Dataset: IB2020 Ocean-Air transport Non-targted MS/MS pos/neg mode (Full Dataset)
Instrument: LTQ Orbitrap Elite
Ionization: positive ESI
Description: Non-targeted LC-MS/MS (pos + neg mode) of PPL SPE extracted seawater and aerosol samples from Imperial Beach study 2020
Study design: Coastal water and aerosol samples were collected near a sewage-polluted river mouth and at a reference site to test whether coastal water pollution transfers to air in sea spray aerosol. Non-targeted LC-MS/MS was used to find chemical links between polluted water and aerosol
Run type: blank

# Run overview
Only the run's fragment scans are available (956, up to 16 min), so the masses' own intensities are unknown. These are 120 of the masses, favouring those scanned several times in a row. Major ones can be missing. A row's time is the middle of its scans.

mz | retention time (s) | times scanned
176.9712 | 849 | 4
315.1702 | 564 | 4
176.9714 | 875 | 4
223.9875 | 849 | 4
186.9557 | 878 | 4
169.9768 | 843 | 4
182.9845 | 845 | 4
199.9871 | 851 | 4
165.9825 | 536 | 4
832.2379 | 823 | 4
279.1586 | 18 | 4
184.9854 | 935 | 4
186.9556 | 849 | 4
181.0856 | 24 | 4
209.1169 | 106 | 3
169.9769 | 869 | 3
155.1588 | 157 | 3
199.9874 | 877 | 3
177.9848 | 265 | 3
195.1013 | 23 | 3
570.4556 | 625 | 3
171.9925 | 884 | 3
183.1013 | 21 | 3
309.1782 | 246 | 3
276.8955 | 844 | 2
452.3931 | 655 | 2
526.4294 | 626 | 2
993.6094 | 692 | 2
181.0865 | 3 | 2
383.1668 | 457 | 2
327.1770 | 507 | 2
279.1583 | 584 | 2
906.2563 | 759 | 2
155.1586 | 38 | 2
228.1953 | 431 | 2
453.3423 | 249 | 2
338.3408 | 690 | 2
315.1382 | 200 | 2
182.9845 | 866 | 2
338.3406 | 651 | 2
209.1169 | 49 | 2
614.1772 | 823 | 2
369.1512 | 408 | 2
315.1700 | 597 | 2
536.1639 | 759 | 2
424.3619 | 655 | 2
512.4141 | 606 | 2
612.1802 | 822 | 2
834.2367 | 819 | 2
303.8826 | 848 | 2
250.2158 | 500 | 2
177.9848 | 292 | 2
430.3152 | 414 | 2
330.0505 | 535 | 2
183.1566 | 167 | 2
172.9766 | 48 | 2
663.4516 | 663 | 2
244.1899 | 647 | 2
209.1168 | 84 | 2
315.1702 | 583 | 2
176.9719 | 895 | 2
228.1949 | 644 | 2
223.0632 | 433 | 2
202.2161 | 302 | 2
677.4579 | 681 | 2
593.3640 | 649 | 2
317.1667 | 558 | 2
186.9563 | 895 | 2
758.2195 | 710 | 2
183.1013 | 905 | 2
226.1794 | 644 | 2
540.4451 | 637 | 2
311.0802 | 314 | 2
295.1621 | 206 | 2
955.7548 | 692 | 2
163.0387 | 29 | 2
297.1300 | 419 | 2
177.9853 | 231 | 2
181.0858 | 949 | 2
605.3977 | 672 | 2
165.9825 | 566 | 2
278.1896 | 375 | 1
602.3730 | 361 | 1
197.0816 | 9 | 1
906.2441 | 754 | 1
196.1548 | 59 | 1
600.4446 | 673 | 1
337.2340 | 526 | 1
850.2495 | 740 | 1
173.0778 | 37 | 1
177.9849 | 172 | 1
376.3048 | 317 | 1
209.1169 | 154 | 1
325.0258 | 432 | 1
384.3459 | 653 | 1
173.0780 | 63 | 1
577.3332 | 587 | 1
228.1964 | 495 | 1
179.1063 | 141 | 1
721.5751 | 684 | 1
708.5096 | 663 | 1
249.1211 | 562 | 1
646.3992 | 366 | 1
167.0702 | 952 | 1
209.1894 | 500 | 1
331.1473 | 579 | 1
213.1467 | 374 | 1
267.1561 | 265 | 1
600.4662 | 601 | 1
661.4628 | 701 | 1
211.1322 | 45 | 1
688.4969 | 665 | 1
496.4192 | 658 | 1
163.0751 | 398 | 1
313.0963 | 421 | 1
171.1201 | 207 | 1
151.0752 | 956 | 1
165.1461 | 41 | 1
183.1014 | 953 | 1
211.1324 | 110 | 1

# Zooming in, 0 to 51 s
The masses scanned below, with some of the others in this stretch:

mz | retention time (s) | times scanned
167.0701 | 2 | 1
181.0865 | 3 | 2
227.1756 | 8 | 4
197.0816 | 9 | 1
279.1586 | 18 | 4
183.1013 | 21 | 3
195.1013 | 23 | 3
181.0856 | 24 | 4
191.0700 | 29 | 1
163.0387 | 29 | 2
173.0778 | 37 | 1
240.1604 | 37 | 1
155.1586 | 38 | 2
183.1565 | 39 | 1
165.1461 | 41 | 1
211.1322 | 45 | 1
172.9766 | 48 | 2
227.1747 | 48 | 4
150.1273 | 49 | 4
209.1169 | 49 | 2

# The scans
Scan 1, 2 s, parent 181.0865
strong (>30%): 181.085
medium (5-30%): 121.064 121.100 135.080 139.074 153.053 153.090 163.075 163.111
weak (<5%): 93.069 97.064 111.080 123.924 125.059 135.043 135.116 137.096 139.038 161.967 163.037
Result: C10H13O3+; most likely C10H12O3 as [M+H]+. No structure assigned. Confidence 0.84.
Assigned peaks:
  93.069 C7H9+ (C3H4O3 lost)
  97.064 C6H9O+ (C4H4O2 lost)
  111.080 C7H11O+ (C3H2O2 lost)
  121.064 C8H9O+ (C2H4O2 lost)
  125.059 C7H9O2+ (C3H4O lost)
  135.043 C8H7O2+ (C2H6O lost)
  135.080 C9H11O+ (CH2O2 lost)
  137.096 C9H13O+ (CO2 lost)
  139.038 C7H7O3+ (C3H6 lost)
  139.074 C8H11O2+ (C2H2O lost)
  153.053 C8H9O3+ (C2H4 lost)
  153.090 C9H13O2+ (CO lost)
  163.075 C10H11O2+ (H2O lost)
  181.085 C10H13O3+ (precursor)

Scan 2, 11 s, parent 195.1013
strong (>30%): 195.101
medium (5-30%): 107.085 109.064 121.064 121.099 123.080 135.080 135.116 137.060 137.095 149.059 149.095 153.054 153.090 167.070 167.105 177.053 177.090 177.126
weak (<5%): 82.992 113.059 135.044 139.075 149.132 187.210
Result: C11H15O3+; most likely C11H14O3 as [M+H]+. No structure assigned. Confidence 0.80.
Assigned peaks:
  107.085 C8H11+ (C3H4O3 lost)
  109.064 C7H9O+ (C4H6O2 lost)
  113.059 C6H9O2+ (C5H6O lost)
  121.064 C8H9O+ (C3H6O2 lost)
  123.080 C8H11O+ (C3H4O2 lost)
  135.044 C8H7O2+ (C3H8O lost)
  135.080 C9H11O+ (C2H4O2 lost)
  137.060 C8H9O2+ (C3H6O lost)
  137.095 C9H13O+ (C2H2O2 lost)
  139.075 C8H11O2+ (C3H4O lost)
  149.059 C9H9O2+ (C2H6O lost)
  149.095 C10H13O+ (CH2O2 lost)
  153.054 C8H9O3+ (C3H6 lost)
  153.090 C9H13O2+ (C2H2O lost)
  167.070 C9H11O3+ (C2H4 lost)
  167.105 C10H15O2+ (CO lost)
  177.090 C11H13O2+ (H2O lost)
  195.101 C11H15O3+ (precursor)

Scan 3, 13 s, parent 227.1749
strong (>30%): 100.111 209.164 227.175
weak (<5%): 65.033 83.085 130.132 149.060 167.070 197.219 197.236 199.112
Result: The ion is C12H23N2O2+. Confidence 1.00.
Assigned peaks:
  100.111 C6H14N+
  209.164 C12H21N2O+ (H2O lost)
  227.175 C12H23N2O2+ (precursor)

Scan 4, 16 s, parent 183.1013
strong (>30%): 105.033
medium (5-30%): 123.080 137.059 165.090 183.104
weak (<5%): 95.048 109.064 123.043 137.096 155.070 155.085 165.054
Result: C10H15O3+; most likely C10H14O3 as [M+H]+. No structure assigned. Confidence 0.97.
Assigned peaks:
  105.033 C7H5O+
  109.064 C7H9O+ (C3H6O2 lost)
  123.043 C7H7O2+ (C3H8O lost)
  123.080 C8H11O+ (C2H4O2 lost)
  137.059 C8H9O2+ (C2H6O lost)
  137.096 C9H13O+ (CH2O2 lost)
  165.090 C10H13O2+ (H2O lost)

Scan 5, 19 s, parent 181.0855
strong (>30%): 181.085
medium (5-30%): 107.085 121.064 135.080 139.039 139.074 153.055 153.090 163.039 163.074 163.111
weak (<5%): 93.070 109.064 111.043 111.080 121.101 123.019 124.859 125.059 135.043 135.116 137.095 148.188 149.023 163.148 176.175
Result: C10H13O3+; most likely C10H12O3 as [M+H]+. No structure assigned. Confidence 0.83.
Assigned peaks:
  93.070 C7H9+ (C3H4O3 lost)
  107.085 C8H11+ (C2H2O3 lost)
  109.064 C7H9O+ (C3H4O2 lost)
  111.043 C6H7O2+ (C4H6O lost)
  111.080 C7H11O+ (C3H2O2 lost)
  121.064 C8H9O+ (C2H4O2 lost)
  125.059 C7H9O2+ (C3H4O lost)
  135.043 C8H7O2+ (C2H6O lost)
  135.080 C9H11O+ (CH2O2 lost)
  137.095 C9H13O+ (CO2 lost)
  139.039 C7H7O3+ (C3H6 lost)
  139.074 C8H11O2+ (C2H2O lost)
  153.055 C8H9O3+ (C2H4 lost)
  153.090 C9H13O2+ (CO lost)
  163.074 C10H11O2+ (H2O lost)
  181.085 C10H13O3+ (precursor)

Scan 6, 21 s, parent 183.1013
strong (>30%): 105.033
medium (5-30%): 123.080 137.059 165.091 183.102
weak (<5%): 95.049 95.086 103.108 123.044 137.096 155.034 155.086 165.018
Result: C10H15O3+; most likely C10H14O3 as [M+H]+. No structure assigned. Confidence 0.96.
Assigned peaks:
  105.033 C7H5O+
  123.080 C8H11O+ (C2H4O2 lost)
  137.059 C8H9O2+ (C2H6O lost)
  137.096 C9H13O+ (CH2O2 lost)
  165.091 C10H13O2+ (H2O lost)
  183.102 C10H15O3+ (precursor)

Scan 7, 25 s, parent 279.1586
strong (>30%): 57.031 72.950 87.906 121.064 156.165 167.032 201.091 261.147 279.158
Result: The ion is C16H23O4+. Confidence 0.97.
Structure candidates for C16H22O4 [M+H]+, most likely first:
  9% de-O-methyllasiodiplodin, CC1CCCCCCCc2cc(O)cc(O)c2C(=O)O1
  3% CCC(C)(O)C1CCc2c(O)c(O)c(=O)cc(C)c2C1
  88% none of these
Assigned peaks:
  121.064 C8H9O+
  167.032 C8H7O4+
  201.091 C13H13O2+
  261.147 C16H21O3+ (H2O lost)
  279.158 C16H23O4+ (precursor)

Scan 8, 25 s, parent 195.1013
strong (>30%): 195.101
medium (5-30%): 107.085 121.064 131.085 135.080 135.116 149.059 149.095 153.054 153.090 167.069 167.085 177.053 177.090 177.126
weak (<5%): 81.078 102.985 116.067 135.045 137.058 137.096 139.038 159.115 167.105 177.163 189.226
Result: C11H15O3+; most likely C11H14O3 as [M+H]+. No structure assigned. Confidence 0.80.
Assigned peaks:
  107.085 C8H11+ (C3H4O3 lost)
  121.064 C8H9O+ (C3H6O2 lost)
  131.085 C10H11+ (CH2O2 + H2O lost)
  135.080 C9H11O+ (C2H4O2 lost)
  137.058 C8H9O2+ (C3H6O lost)
  137.096 C9H13O+ (C2H2O2 lost)
  139.038 C7H7O3+ (C4H8 lost)
  149.059 C9H9O2+ (C2H6O lost)
  149.095 C10H13O+ (CH2O2 lost)
  153.054 C8H9O3+ (C3H6 lost)
  153.090 C9H13O2+ (C2H2O lost)
  167.069 C9H11O3+ (C2H4 lost)
  167.105 C10H15O2+ (CO lost)
  177.090 C11H13O2+ (H2O lost)
  195.101 C11H15O3+ (precursor)

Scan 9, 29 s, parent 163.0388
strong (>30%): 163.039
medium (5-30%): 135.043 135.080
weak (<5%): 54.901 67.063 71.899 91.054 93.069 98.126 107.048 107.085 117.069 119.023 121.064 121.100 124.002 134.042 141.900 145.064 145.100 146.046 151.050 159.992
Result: Ion formula probably C9H7O3+. This spectrum alone may not be enough to confirm it.

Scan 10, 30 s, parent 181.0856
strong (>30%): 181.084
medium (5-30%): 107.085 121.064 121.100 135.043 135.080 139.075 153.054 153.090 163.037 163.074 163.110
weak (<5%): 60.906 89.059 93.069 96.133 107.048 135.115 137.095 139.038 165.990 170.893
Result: C10H13O3+; most likely C10H12O3 as [M+H]+. No structure assigned. Confidence 0.83.
Assigned peaks:
  89.059 C4H9O2+ (C6H4O lost)
  93.069 C7H9+ (C3H4O3 lost)
  107.048 C7H7O+ (C3H6O2 lost)
  107.085 C8H11+ (C2H2O3 lost)
  121.064 C8H9O+ (C2H4O2 lost)
  135.043 C8H7O2+ (C2H6O lost)
  135.080 C9H11O+ (CH2O2 lost)
  137.095 C9H13O+ (CO2 lost)
  139.038 C7H7O3+ (C3H6 lost)
  139.075 C8H11O2+ (C2H2O lost)
  153.054 C8H9O3+ (C2H4 lost)
  153.090 C9H13O2+ (CO lost)
  163.074 C10H11O2+ (H2O lost)
  181.084 C10H13O3+ (precursor)

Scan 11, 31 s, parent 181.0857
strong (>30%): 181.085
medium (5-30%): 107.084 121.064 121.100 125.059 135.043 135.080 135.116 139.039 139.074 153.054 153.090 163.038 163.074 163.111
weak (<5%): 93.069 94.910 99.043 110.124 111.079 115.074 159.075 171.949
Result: C10H13O3+; most likely C10H12O3 as [M+H]+. No structure assigned. Confidence 0.84.
Assigned peaks:
  93.069 C7H9+ (C3H4O3 lost)
  99.043 C5H7O2+ (C5H6O lost)
  107.084 C8H11+ (C2H2O3 lost)
  111.079 C7H11O+ (C3H2O2 lost)
  115.074 C6H11O2+ (C4H2O lost)
  121.064 C8H9O+ (C2H4O2 lost)
  125.059 C7H9O2+ (C3H4O lost)
  135.043 C8H7O2+ (C2H6O lost)
  135.080 C9H11O+ (CH2O2 lost)
  139.039 C7H7O3+ (C3H6 lost)
  139.074 C8H11O2+ (C2H2O lost)
  153.054 C8H9O3+ (C2H4 lost)
  153.090 C9H13O2+ (CO lost)
  163.074 C10H11O2+ (H2O lost)
  181.085 C10H13O3+ (precursor)

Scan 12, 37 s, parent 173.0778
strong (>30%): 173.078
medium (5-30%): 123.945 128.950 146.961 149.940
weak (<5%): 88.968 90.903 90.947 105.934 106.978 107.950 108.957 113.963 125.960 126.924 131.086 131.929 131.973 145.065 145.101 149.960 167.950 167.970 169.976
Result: Reads as inorganic or metal-containing ion. Confidence 0.80.

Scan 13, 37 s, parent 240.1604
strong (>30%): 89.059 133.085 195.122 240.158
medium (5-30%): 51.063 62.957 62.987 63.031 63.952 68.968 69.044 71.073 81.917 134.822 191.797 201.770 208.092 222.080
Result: Small ions: 89.059 C4H9O2+.

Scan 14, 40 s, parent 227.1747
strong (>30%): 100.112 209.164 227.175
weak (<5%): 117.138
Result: The ion is C12H23N2O2+. Confidence 1.00.
Assigned peaks:
  100.112 C6H14N+
  209.164 C12H21N2O+ (H2O lost)
  227.175 C12H23N2O2+ (precursor)

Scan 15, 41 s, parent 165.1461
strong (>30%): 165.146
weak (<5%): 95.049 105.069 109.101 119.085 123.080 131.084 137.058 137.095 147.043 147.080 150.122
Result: Not annotated.

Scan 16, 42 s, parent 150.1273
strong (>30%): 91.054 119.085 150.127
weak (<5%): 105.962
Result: The ion is C10H16N+. Confidence 1.00. Class: Benzene and substituted derivatives.
Assigned peaks:
  91.054 C7H7+ (C3H9N lost)
  119.085 C9H11+ (CH5N lost)
  150.127 C10H16N+ (precursor)

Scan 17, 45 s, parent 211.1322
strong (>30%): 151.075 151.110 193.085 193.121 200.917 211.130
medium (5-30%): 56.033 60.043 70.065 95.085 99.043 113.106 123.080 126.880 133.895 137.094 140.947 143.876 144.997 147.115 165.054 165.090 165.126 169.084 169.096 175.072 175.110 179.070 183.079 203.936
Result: Mass differences fit H2O to 193.121, C2H6O to 165.090, C2H4O2 to 151.110, CH2O2 + H2O to 147.115. Small ions: 95.085 C7H11+, 60.043 C2H6NO+.

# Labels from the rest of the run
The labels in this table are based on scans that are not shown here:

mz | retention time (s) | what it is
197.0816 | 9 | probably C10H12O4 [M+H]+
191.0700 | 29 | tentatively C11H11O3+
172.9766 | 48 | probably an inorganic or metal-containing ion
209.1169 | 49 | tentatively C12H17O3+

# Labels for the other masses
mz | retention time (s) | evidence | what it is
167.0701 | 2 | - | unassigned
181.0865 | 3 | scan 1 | probably C10H12O3 [M+H]+
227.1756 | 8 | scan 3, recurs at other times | C12H23N2O2+ (perhaps background, or a peak's tail)
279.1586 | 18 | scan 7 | C16H23O4+
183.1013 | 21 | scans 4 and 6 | probably C10H14O3 [M+H]+
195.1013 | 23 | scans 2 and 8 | probably C11H14O3 [M+H]+
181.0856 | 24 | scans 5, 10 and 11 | probably C10H12O3 [M+H]+
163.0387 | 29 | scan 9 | tentatively C9H7O3+
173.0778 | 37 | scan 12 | probably an inorganic or metal-containing ion
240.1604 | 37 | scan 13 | unassigned
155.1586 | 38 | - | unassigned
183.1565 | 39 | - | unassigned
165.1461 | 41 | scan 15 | unassigned
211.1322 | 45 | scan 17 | unassigned
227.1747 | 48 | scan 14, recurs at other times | C12H23N2O2+ (perhaps background, or a peak's tail)
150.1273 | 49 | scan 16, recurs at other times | C10H16N+ (perhaps background, or a peak's tail)